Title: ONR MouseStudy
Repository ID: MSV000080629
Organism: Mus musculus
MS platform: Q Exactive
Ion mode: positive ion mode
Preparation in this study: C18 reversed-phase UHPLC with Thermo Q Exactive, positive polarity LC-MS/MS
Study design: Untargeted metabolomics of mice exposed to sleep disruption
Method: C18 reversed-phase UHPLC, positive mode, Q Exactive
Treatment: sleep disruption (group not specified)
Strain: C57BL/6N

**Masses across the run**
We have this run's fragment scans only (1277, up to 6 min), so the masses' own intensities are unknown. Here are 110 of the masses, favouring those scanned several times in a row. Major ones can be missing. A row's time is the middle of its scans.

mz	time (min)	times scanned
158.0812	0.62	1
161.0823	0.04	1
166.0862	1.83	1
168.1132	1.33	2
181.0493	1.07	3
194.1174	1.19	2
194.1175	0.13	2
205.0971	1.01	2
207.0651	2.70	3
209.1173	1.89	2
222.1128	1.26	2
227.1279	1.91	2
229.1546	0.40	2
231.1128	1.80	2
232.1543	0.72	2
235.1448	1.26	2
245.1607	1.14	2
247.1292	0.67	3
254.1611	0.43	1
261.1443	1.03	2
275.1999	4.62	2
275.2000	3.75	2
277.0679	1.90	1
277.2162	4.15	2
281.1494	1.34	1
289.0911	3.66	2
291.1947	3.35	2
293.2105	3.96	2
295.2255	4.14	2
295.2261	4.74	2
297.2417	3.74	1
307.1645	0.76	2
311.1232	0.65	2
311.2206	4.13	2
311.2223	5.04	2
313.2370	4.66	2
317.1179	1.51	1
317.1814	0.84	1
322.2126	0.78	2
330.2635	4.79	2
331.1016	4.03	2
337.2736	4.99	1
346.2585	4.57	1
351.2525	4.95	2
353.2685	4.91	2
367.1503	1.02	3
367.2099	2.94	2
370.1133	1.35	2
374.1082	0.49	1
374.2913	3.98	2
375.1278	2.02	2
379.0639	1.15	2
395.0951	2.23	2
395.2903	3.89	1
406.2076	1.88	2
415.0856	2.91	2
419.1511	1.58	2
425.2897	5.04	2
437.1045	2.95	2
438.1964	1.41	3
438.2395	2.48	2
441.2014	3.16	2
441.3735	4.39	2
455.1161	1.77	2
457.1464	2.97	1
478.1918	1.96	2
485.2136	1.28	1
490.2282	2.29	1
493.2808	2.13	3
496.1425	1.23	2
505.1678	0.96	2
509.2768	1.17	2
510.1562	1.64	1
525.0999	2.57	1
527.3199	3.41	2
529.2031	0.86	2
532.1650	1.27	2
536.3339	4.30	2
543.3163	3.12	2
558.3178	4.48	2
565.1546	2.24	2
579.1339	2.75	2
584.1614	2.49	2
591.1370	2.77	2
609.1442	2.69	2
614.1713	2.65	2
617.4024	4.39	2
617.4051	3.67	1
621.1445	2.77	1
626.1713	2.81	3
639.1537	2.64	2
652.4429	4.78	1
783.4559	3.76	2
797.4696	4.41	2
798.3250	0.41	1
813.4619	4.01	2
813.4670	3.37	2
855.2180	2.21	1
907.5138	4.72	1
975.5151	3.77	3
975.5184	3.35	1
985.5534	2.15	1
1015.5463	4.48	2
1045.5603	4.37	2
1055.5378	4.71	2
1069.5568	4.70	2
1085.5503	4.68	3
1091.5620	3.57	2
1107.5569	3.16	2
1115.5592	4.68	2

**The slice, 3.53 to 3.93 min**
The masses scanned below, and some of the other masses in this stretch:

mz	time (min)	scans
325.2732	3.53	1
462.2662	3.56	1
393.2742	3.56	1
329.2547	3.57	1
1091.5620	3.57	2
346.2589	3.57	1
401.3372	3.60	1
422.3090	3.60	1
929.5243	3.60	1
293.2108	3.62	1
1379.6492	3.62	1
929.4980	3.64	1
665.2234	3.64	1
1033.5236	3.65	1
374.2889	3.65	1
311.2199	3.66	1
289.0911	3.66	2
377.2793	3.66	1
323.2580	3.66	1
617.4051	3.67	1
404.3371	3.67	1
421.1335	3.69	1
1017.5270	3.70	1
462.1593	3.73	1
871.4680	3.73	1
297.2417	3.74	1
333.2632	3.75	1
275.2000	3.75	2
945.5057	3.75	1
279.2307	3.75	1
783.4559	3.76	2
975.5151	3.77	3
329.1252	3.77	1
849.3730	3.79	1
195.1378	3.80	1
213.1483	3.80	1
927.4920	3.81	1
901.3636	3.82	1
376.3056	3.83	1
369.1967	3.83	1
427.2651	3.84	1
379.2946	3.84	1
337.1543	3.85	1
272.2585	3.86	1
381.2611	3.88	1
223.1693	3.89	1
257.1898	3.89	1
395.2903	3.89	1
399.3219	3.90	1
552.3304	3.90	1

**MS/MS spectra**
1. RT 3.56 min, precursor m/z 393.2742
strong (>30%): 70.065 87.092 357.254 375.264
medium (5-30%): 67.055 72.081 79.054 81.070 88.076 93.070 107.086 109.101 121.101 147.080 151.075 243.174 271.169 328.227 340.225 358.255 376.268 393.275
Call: C22H37N2O4+; most likely C22H36N2O4 as [M+H]+. No structure assigned.
Peaks: 393.275 = C22H37N2O4+ precursor; 375.264 = C22H35N2O3+ (loss of H2O); 357.254 = C22H33N2O2+ (loss of 2 H2O); 340.225 = C22H30NO2+ (loss of 2 H2O + NH3); 328.227 = C21H30NO2+; 243.174 = C17H23O+; 151.075 = C9H11O2+; 147.080 = C10H11O+; 121.101 = C9H13+; 109.101 = C8H13+; 107.086 = C8H11+; 93.070 = C7H9+; 88.076 = C4H10NO+; 87.092 = C4H11N2+; 81.070 = C6H9+; 79.054 = C6H7+; 72.081 = C4H10N+; 70.065 = C4H8N+; 67.055 = C5H7+

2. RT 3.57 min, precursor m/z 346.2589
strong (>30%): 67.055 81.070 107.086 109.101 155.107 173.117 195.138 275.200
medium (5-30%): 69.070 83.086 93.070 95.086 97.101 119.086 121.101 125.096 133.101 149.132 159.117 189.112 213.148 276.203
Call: C18H36NO5+; most likely C18H32O5 as [M+NH4]+. No structure assigned. Class: Fatty Acyls.
Peaks: 275.200 = C18H27O2+; 213.148 = C12H21O3+; 189.112 = C9H17O4+; 173.117 = C9H17O3+; 159.117 = C12H15+; 155.107 = C9H15O2+; 149.132 = C11H17+; 133.101 = C10H13+; 125.096 = C8H13O+; 121.101 = C9H13+; 119.086 = C9H11+; 109.101 = C8H13+; 107.086 = C8H11+; 97.101 = C7H13+; 95.086 = C7H11+; 93.070 = C7H9+; 83.086 = C6H11+; 81.070 = C6H9+; 69.070 = C5H9+; 67.055 = C5H7+

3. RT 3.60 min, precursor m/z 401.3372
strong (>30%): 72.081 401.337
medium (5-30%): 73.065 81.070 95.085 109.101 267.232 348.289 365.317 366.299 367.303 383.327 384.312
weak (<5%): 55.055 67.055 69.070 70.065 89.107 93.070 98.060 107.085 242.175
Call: C22H45N2O4+; most likely C22H44N2O4 as [M+H]+. No structure assigned.
Peaks: 401.337 = C22H45N2O4+ precursor; 384.312 = C22H42NO4+ (loss of NH3); 383.327 = C22H43N2O3+ (loss of H2O); 366.299 = C22H40NO3+ (loss of H2O + NH3); 365.317 = C22H41N2O2+ (loss of 2 H2O); 348.289 = C22H38NO2+ (loss of 2 H2O + NH3); 267.232 = C17H31O2+; 242.175 = C13H24NO3+; 109.101 = C8H13+; 107.085 = C8H11+; 98.060 = C5H8NO+; 95.085 = C7H11+; 93.070 = C7H9+; 89.107 = C4H13N2+; 81.070 = C6H9+; 73.065 = C4H9O+; 72.081 = C4H10N+; 70.065 = C4H8N+; 69.070 = C5H9+; 67.055 = C5H7+; 55.055 = C4H7+

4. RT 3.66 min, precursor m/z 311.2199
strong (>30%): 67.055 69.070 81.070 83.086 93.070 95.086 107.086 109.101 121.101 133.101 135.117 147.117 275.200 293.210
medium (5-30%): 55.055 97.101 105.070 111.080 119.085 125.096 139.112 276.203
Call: Ion formula C18H31O4+; adduct and structure open.
Peaks: 293.210 = C18H29O3+ (loss of H2O); 275.200 = C18H27O2+ (loss of 2 H2O); 147.117 = C11H15+; 139.112 = C9H15O+; 135.117 = C10H15+; 133.101 = C10H13+; 125.096 = C8H13O+; 121.101 = C9H13+; 119.085 = C9H11+; 111.080 = C7H11O+; 109.101 = C8H13+; 107.086 = C8H11+; 105.070 = C8H9+; 97.101 = C7H13+; 95.086 = C7H11+; 93.070 = C7H9+; 83.086 = C6H11+; 81.070 = C6H9+; 69.070 = C5H9+; 67.055 = C5H7+; 55.055 = C4H7+

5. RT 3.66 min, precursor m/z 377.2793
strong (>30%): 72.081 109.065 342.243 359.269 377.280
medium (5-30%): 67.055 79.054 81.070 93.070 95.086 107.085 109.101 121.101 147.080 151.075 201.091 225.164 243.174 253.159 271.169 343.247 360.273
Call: C22H37N2O3+; most likely C22H36N2O3 as [M+H]+. No structure assigned.
Peaks: 377.280 = C22H37N2O3+ precursor; 359.269 = C22H35N2O2+ (loss of H2O); 342.243 = C22H32NO2+ (loss of H2O + NH3); 243.174 = C17H23O+; 201.091 = C13H13O2+; 151.075 = C9H11O2+; 147.080 = C10H11O+; 121.101 = C9H13+; 109.101 = C8H13+; 109.065 = C7H9O+; 107.085 = C8H11+; 95.086 = C7H11+; 93.070 = C7H9+; 81.070 = C6H9+; 79.054 = C6H7+; 72.081 = C4H10N+; 67.055 = C5H7+

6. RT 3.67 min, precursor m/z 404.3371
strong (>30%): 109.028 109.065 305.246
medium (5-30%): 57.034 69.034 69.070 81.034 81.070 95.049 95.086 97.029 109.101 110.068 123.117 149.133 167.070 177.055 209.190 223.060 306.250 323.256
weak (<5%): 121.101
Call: Tentative formulas, best first: C22H46NO5+ 0.72. The first would be C22H42O5 as [M+NH4]+. If C22H46NO5+: peaks explained: 305.246 C20H33O2+, 209.190 C14H25O+, 167.070 C9H11O3+, 149.133 C11H17+, 123.117 C9H15+, 121.101 C9H13+, 109.101 C8H13+, 109.065 C7H9O+, 109.028 C6H5O2+, 97.029 C5H5O2+, 95.086 C7H11+, 95.049 C6H7O+, 81.070 C6H9+, 81.034 C5H5O+, 69.070 C5H9+, 69.034 C4H5O+, 57.034 C3H5O+.

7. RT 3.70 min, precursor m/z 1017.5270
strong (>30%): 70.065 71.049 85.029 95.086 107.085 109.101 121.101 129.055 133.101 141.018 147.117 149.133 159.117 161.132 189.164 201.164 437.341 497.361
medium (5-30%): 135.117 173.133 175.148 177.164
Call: Fragments with one fitting formula: 173.133 C13H17+, 161.132 C12H17+, 159.117 C12H15+, 149.133 C11H17+, 147.117 C11H15+, 135.117 C10H15+, 133.101 C10H13+, 121.101 C9H13+, 109.101 C8H13+, 107.085 C8H11+, 95.086 C7H11+, 85.029 C4H5O2+, 71.049 C4H7O+, 70.065 C4H8N+. Possible markers: 70.065 (proline immonium).

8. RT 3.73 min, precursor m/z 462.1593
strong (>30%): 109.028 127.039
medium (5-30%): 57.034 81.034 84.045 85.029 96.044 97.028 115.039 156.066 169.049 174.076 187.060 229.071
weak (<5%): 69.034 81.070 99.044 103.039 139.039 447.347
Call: Best ion formula, uncertain: C19H28NO12+. This ion alone may not settle the call.
Peaks: 229.071 = C10H13O6+; 187.060 = C8H11O5+; 174.076 = C7H12NO4+; 169.049 = C8H9O4+; 156.066 = C7H10NO3+; 139.039 = C7H7O3+; 127.039 = C6H7O3+; 115.039 = C5H7O3+; 109.028 = C6H5O2+; 97.028 = C5H5O2+; 96.044 = C5H6NO+; 85.029 = C4H5O2+; 84.045 = C4H6NO+; 81.034 = C5H5O+; 57.034 = C3H5O+

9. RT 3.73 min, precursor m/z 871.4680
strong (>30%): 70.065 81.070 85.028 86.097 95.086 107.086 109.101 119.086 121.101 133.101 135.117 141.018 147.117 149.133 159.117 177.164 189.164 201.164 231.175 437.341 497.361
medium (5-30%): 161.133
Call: Fragments with one fitting formula: 161.133 C12H17+, 159.117 C12H15+, 149.133 C11H17+, 147.117 C11H15+, 135.117 C10H15+, 133.101 C10H13+, 121.101 C9H13+, 119.086 C9H11+, 109.101 C8H13+, 107.086 C8H11+, 95.086 C7H11+, 86.097 C5H12N+, 85.028 C4H5O2+, 81.070 C6H9+, 70.065 C4H8N+. Possible markers: 86.097 (leucine or isoleucine immonium), 70.065 (proline immonium).

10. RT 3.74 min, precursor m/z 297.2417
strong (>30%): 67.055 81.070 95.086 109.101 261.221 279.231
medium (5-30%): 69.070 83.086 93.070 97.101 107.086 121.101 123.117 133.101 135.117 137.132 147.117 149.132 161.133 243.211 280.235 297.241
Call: Ion formula C18H33O3+; adduct and structure open.
Peaks: 297.241 = C18H33O3+ precursor; 279.231 = C18H31O2+ (loss of H2O); 261.221 = C18H29O+ (loss of 2 H2O); 243.211 = C18H27+ (loss of 3 H2O); 161.133 = C12H17+; 149.132 = C11H17+; 147.117 = C11H15+; 137.132 = C10H17+; 135.117 = C10H15+; 133.101 = C10H13+; 123.117 = C9H15+; 121.101 = C9H13+; 109.101 = C8H13+; 107.086 = C8H11+; 97.101 = C7H13+; 95.086 = C7H11+; 93.070 = C7H9+; 83.086 = C6H11+; 81.070 = C6H9+; 69.070 = C5H9+; 67.055 = C5H7+

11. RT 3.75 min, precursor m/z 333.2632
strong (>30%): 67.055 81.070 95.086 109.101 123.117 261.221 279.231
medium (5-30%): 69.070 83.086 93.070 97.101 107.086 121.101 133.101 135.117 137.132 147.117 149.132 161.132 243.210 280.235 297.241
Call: Level 3: related to the [M+H]+ ion of 13,14-dihydro Prostaglandin F1-alpha, CCCCCC(O)CCC1C(O)CC(O)C1CCCCCCC(=O)O, with -C2H2 (-26.0157 Da). (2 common, 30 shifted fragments) Ion C18H37O5+, neutral C18H36O5. Suggests C2H2 fewer. The formula is firmer than the structure.
Peaks: 297.241 = C18H33O3+ (loss of 2 H2O); 279.231 = C18H31O2+ (loss of 3 H2O); 261.221 = C18H29O+; 243.210 = C18H27+; 161.132 = C12H17+; 149.132 = C11H17+; 147.117 = C11H15+; 137.132 = C10H17+; 135.117 = C10H15+; 133.101 = C10H13+; 123.117 = C9H15+; 121.101 = C9H13+; 109.101 = C8H13+; 107.086 = C8H11+; 97.101 = C7H13+; 95.086 = C7H11+; 93.070 = C7H9+; 83.086 = C6H11+; 81.070 = C6H9+; 69.070 = C5H9+; 67.055 = C5H7+

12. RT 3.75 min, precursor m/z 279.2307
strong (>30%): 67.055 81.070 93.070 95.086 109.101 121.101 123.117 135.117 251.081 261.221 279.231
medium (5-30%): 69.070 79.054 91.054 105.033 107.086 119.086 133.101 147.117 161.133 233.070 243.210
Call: Ion formula C18H31O2+; adduct and structure open. Class: Fatty Acyls.
Peaks: 279.231 = C18H31O2+ precursor; 261.221 = C18H29O+ (loss of H2O); 243.210 = C18H27+ (loss of 2 H2O); 161.133 = C12H17+; 147.117 = C11H15+; 135.117 = C10H15+; 133.101 = C10H13+; 123.117 = C9H15+; 121.101 = C9H13+; 119.086 = C9H11+; 109.101 = C8H13+; 107.086 = C8H11+; 105.033 = C7H5O+; 95.086 = C7H11+; 93.070 = C7H9+; 91.054 = C7H7+; 81.070 = C6H9+; 79.054 = C6H7+; 69.070 = C5H9+; 67.055 = C5H7+

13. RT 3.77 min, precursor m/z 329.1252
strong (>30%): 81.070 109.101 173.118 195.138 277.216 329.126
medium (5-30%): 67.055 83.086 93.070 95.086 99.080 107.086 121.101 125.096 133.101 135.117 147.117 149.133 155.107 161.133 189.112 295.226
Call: C19H18N2NaO2+; most likely C19H18N2O2 as [M+Na]+. No structure assigned. This ion alone may not settle the call.
Peaks: 329.126 = C19H18N2NaO2+ precursor; 147.117 = C11H15+; 133.101 = C10H13+; 125.096 = C8H13O+; 121.101 = C9H13+; 109.101 = C8H13+; 107.086 = C8H11+; 99.080 = C6H11O+; 95.086 = C7H11+; 93.070 = C7H9+; 83.086 = C6H11+; 81.070 = C6H9+; 67.055 = C5H7+

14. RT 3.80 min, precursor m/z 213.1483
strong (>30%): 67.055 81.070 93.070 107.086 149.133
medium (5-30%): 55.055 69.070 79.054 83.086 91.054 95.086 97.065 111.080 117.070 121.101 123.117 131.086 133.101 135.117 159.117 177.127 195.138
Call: Ion formula C12H21O3+; adduct and structure open.
Peaks: 195.138 = C12H19O2+ (loss of H2O); 177.127 = C12H17O+ (loss of 2 H2O); 159.117 = C12H15+ (loss of 3 H2O); 149.133 = C11H17+ (loss of CH2O2 + H2O); 135.117 = C10H15+ (loss of C2H6O3); 133.101 = C10H13+; 131.086 = C10H11+; 123.117 = C9H15+ (loss of C3H6O3); 121.101 = C9H13+ (loss of C3H8O3); 117.070 = C9H9+; 111.080 = C7H11O+; 107.086 = C8H11+; 97.065 = C6H9O+; 95.086 = C7H11+; 93.070 = C7H9+; 91.054 = C7H7+; 83.086 = C6H11+; 81.070 = C6H9+; 79.054 = C6H7+; 69.070 = C5H9+; 67.055 = C5H7+; 55.055 = C4H7+

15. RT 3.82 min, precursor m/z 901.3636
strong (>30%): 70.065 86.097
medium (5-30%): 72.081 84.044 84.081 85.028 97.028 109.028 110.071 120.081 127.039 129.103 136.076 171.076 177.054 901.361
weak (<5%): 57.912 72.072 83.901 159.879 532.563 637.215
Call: C48H54N4NaO12+; most likely C48H54N4O12 as [M+Na]+. No structure assigned. This ion alone may not settle the call.
Peaks: 901.361 = C48H54N4NaO12+ precursor; 177.054 = C10H9O3+; 171.076 = C7H11N2O3+; 136.076 = C8H10NO+; 129.103 = C6H13N2O+; 127.039 = C6H7O3+; 120.081 = C8H10N+; 110.071 = C5H8N3+; 109.028 = C6H5O2+; 97.028 = C5H5O2+; 86.097 = C5H12N+; 85.028 = C4H5O2+; 84.081 = C5H10N+; 84.044 = C4H6NO+; 72.081 = C4H10N+; 70.065 = C4H8N+

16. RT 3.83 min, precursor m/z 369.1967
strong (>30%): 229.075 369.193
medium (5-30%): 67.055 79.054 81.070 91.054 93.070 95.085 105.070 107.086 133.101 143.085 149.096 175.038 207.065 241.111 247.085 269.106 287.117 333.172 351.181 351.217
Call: Fragments with one fitting formula: 149.096 C10H13O+, 143.085 C11H11+, 133.101 C10H13+, 107.086 C8H11+, 105.070 C8H9+, 95.085 C7H11+, 93.070 C7H9+, 91.054 C7H7+, 81.070 C6H9+, 79.054 C6H7+, 67.055 C5H7+.

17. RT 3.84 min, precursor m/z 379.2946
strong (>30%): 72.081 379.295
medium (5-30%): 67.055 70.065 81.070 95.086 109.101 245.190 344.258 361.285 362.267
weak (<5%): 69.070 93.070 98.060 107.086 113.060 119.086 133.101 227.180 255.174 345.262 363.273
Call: C22H39N2O3+; most likely C22H38N2O3 as [M+H]+. No structure assigned.
Peaks: 379.295 = C22H39N2O3+ precursor; 361.285 = C22H37N2O2+ (loss of H2O); 344.258 = C22H34NO2+ (loss of H2O + NH3); 245.190 = C17H25O+; 133.101 = C10H13+; 119.086 = C9H11+; 113.060 = C6H9O2+; 109.101 = C8H13+; 107.086 = C8H11+; 98.060 = C5H8NO+; 95.086 = C7H11+; 93.070 = C7H9+; 81.070 = C6H9+; 72.081 = C4H10N+; 70.065 = C4H8N+; 69.070 = C5H9+; 67.055 = C5H7+

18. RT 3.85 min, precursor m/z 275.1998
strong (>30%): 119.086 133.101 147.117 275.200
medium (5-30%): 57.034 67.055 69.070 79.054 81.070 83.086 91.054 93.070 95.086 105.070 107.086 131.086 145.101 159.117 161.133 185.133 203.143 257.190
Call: Ion formula C18H27O2+; adduct and structure open. Class: Fatty Acyls.
Peaks: 275.200 = C18H27O2+ precursor; 257.190 = C18H25O+ (loss of H2O); 203.143 = C14H19O+ (loss of C4H8O); 185.133 = C14H17+ (loss of C4H10O2); 161.133 = C12H17+; 159.117 = C12H15+; 147.117 = C11H15+; 145.101 = C11H13+; 133.101 = C10H13+; 131.086 = C10H11+; 119.086 = C9H11+; 107.086 = C8H11+; 105.070 = C8H9+; 95.086 = C7H11+; 93.070 = C7H9+; 91.054 = C7H7+; 83.086 = C6H11+; 81.070 = C6H9+; 79.054 = C6H7+; 69.070 = C5H9+; 67.055 = C5H7+; 57.034 = C3H5O+

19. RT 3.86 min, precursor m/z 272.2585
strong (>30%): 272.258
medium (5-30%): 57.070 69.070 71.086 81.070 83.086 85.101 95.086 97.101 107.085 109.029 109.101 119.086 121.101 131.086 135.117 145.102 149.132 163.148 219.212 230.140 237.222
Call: Ion formula C16H34NO2+; adduct and structure open. Class: Fatty Acyls.
Peaks: 272.258 = C16H34NO2+ precursor; 237.222 = C16H29O+ (loss of H2O + NH3); 219.212 = C16H27+ (loss of 2 H2O + NH3); 149.132 = C11H17+; 135.117 = C10H15+; 121.101 = C9H13+; 119.086 = C9H11+; 109.101 = C8H13+; 107.085 = C8H11+; 97.101 = C7H13+; 95.086 = C7H11+; 85.101 = C6H13+; 83.086 = C6H11+; 81.070 = C6H9+; 71.086 = C5H11+; 69.070 = C5H9+; 57.070 = C4H9+

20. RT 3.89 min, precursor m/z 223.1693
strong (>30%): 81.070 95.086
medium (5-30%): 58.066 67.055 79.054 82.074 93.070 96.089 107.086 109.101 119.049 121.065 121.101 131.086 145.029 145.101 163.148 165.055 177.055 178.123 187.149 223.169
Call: Ion formula C14H23O2+; adduct and structure open.
Peaks: 223.169 = C14H23O2+ precursor; 187.149 = C14H19+ (loss of 2 H2O); 163.148 = C12H19+ (loss of C2H4O2); 145.101 = C11H13+; 121.101 = C9H13+; 121.065 = C8H9O+; 119.049 = C8H7O+; 109.101 = C8H13+; 107.086 = C8H11+; 95.086 = C7H11+; 93.070 = C7H9+; 81.070 = C6H9+; 79.054 = C6H7+; 67.055 = C5H7+

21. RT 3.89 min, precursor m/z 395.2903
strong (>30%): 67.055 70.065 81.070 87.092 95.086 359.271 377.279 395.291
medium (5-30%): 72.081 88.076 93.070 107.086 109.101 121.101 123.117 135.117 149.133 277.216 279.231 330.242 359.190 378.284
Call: Ion formula C22H39N2O4+; adduct and structure open.
Peaks: 395.291 = C22H39N2O4+ precursor; 377.279 = C22H37N2O3+ (loss of H2O); 359.271 = C22H35N2O2+ (loss of 2 H2O); 330.242 = C21H32NO2+; 279.231 = C18H31O2+; 277.216 = C18H29O2+; 149.133 = C11H17+; 135.117 = C10H15+; 123.117 = C9H15+; 121.101 = C9H13+; 109.101 = C8H13+; 107.086 = C8H11+; 95.086 = C7H11+; 93.070 = C7H9+; 88.076 = C4H10NO+; 87.092 = C4H11N2+; 81.070 = C6H9+; 72.081 = C4H10N+; 70.065 = C4H8N+; 67.055 = C5H7+

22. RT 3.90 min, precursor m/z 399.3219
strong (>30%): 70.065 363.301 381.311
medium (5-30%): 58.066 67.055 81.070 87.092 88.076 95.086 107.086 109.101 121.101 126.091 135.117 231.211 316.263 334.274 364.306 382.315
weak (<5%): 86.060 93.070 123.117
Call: C22H43N2O4+; most likely C22H42N2O4 as [M+H]+. No structure assigned.
Peaks: 381.311 = C22H41N2O3+ (loss of H2O); 363.301 = C22H39N2O2+ (loss of 2 H2O); 334.274 = C21H36NO2+; 316.263 = C21H34NO+; 135.117 = C10H15+; 126.091 = C7H12NO+; 123.117 = C9H15+; 121.101 = C9H13+; 109.101 = C8H13+; 107.086 = C8H11+; 95.086 = C7H11+; 93.070 = C7H9+; 88.076 = C4H10NO+; 87.092 = C4H11N2+; 86.060 = C4H8NO+; 81.070 = C6H9+; 70.065 = C4H8N+; 67.055 = C5H7+; 58.066 = C3H8N+

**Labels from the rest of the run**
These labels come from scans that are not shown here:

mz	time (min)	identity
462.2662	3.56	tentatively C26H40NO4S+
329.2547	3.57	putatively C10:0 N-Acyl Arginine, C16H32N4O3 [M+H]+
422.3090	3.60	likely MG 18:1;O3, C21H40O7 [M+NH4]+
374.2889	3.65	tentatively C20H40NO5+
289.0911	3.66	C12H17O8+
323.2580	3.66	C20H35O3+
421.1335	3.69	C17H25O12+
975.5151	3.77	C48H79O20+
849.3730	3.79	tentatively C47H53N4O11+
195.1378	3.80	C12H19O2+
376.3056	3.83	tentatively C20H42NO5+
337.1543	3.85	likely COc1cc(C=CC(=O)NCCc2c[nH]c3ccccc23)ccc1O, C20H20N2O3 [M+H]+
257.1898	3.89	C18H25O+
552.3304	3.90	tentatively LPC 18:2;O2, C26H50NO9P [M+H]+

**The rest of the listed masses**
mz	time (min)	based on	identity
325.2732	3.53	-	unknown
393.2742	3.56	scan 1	probably C22H36N2O4 [M+H]+
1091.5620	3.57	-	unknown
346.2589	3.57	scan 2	probably C18H32O5 [M+NH4]+
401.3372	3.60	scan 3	probably C22H44N2O4 [M+H]+
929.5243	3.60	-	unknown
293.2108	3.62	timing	probably [M+H-2H2O]+ of the molecule that gives 346.2589 (C18H32O5)
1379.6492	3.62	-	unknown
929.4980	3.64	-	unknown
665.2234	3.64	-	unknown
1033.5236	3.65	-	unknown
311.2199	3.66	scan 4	C18H31O4+
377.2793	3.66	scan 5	probably C22H36N2O3 [M+H]+
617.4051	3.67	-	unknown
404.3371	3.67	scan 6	unknown
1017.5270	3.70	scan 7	unknown
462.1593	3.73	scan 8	tentatively C19H28NO12+
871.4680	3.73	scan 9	unknown
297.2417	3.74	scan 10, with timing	probably [M+H-2H2O]+ of the molecule that gives 333.2632 (C18H36O5)
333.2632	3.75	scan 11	probably C18H36O5 [M+H]+
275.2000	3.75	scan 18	C18H27O2+
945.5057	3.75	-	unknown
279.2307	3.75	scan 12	C18H31O2+
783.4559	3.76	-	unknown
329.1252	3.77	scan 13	probably C19H18N2O2 [M+Na]+
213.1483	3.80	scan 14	C12H21O3+
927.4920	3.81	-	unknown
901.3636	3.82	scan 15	probably C48H54N4O12 [M+Na]+
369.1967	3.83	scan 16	unknown
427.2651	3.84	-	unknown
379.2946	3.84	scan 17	probably C22H38N2O3 [M+H]+
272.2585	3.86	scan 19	C16H34NO2+
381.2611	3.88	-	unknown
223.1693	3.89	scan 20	C14H23O2+
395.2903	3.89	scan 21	C22H39N2O4+
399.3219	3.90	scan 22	probably C22H42N2O4 [M+H]+

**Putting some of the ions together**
- At 3.57 min, 2 masses probably come from one molecule, C18H32O5: 346.2589 [M+NH4]+ and 293.2108 [M+H-2H2O]+.
- At 3.75 min, 2 masses probably come from one molecule, C18H36O5: 333.2632 [M+H]+ and 297.2417 [M+H-2H2O]+.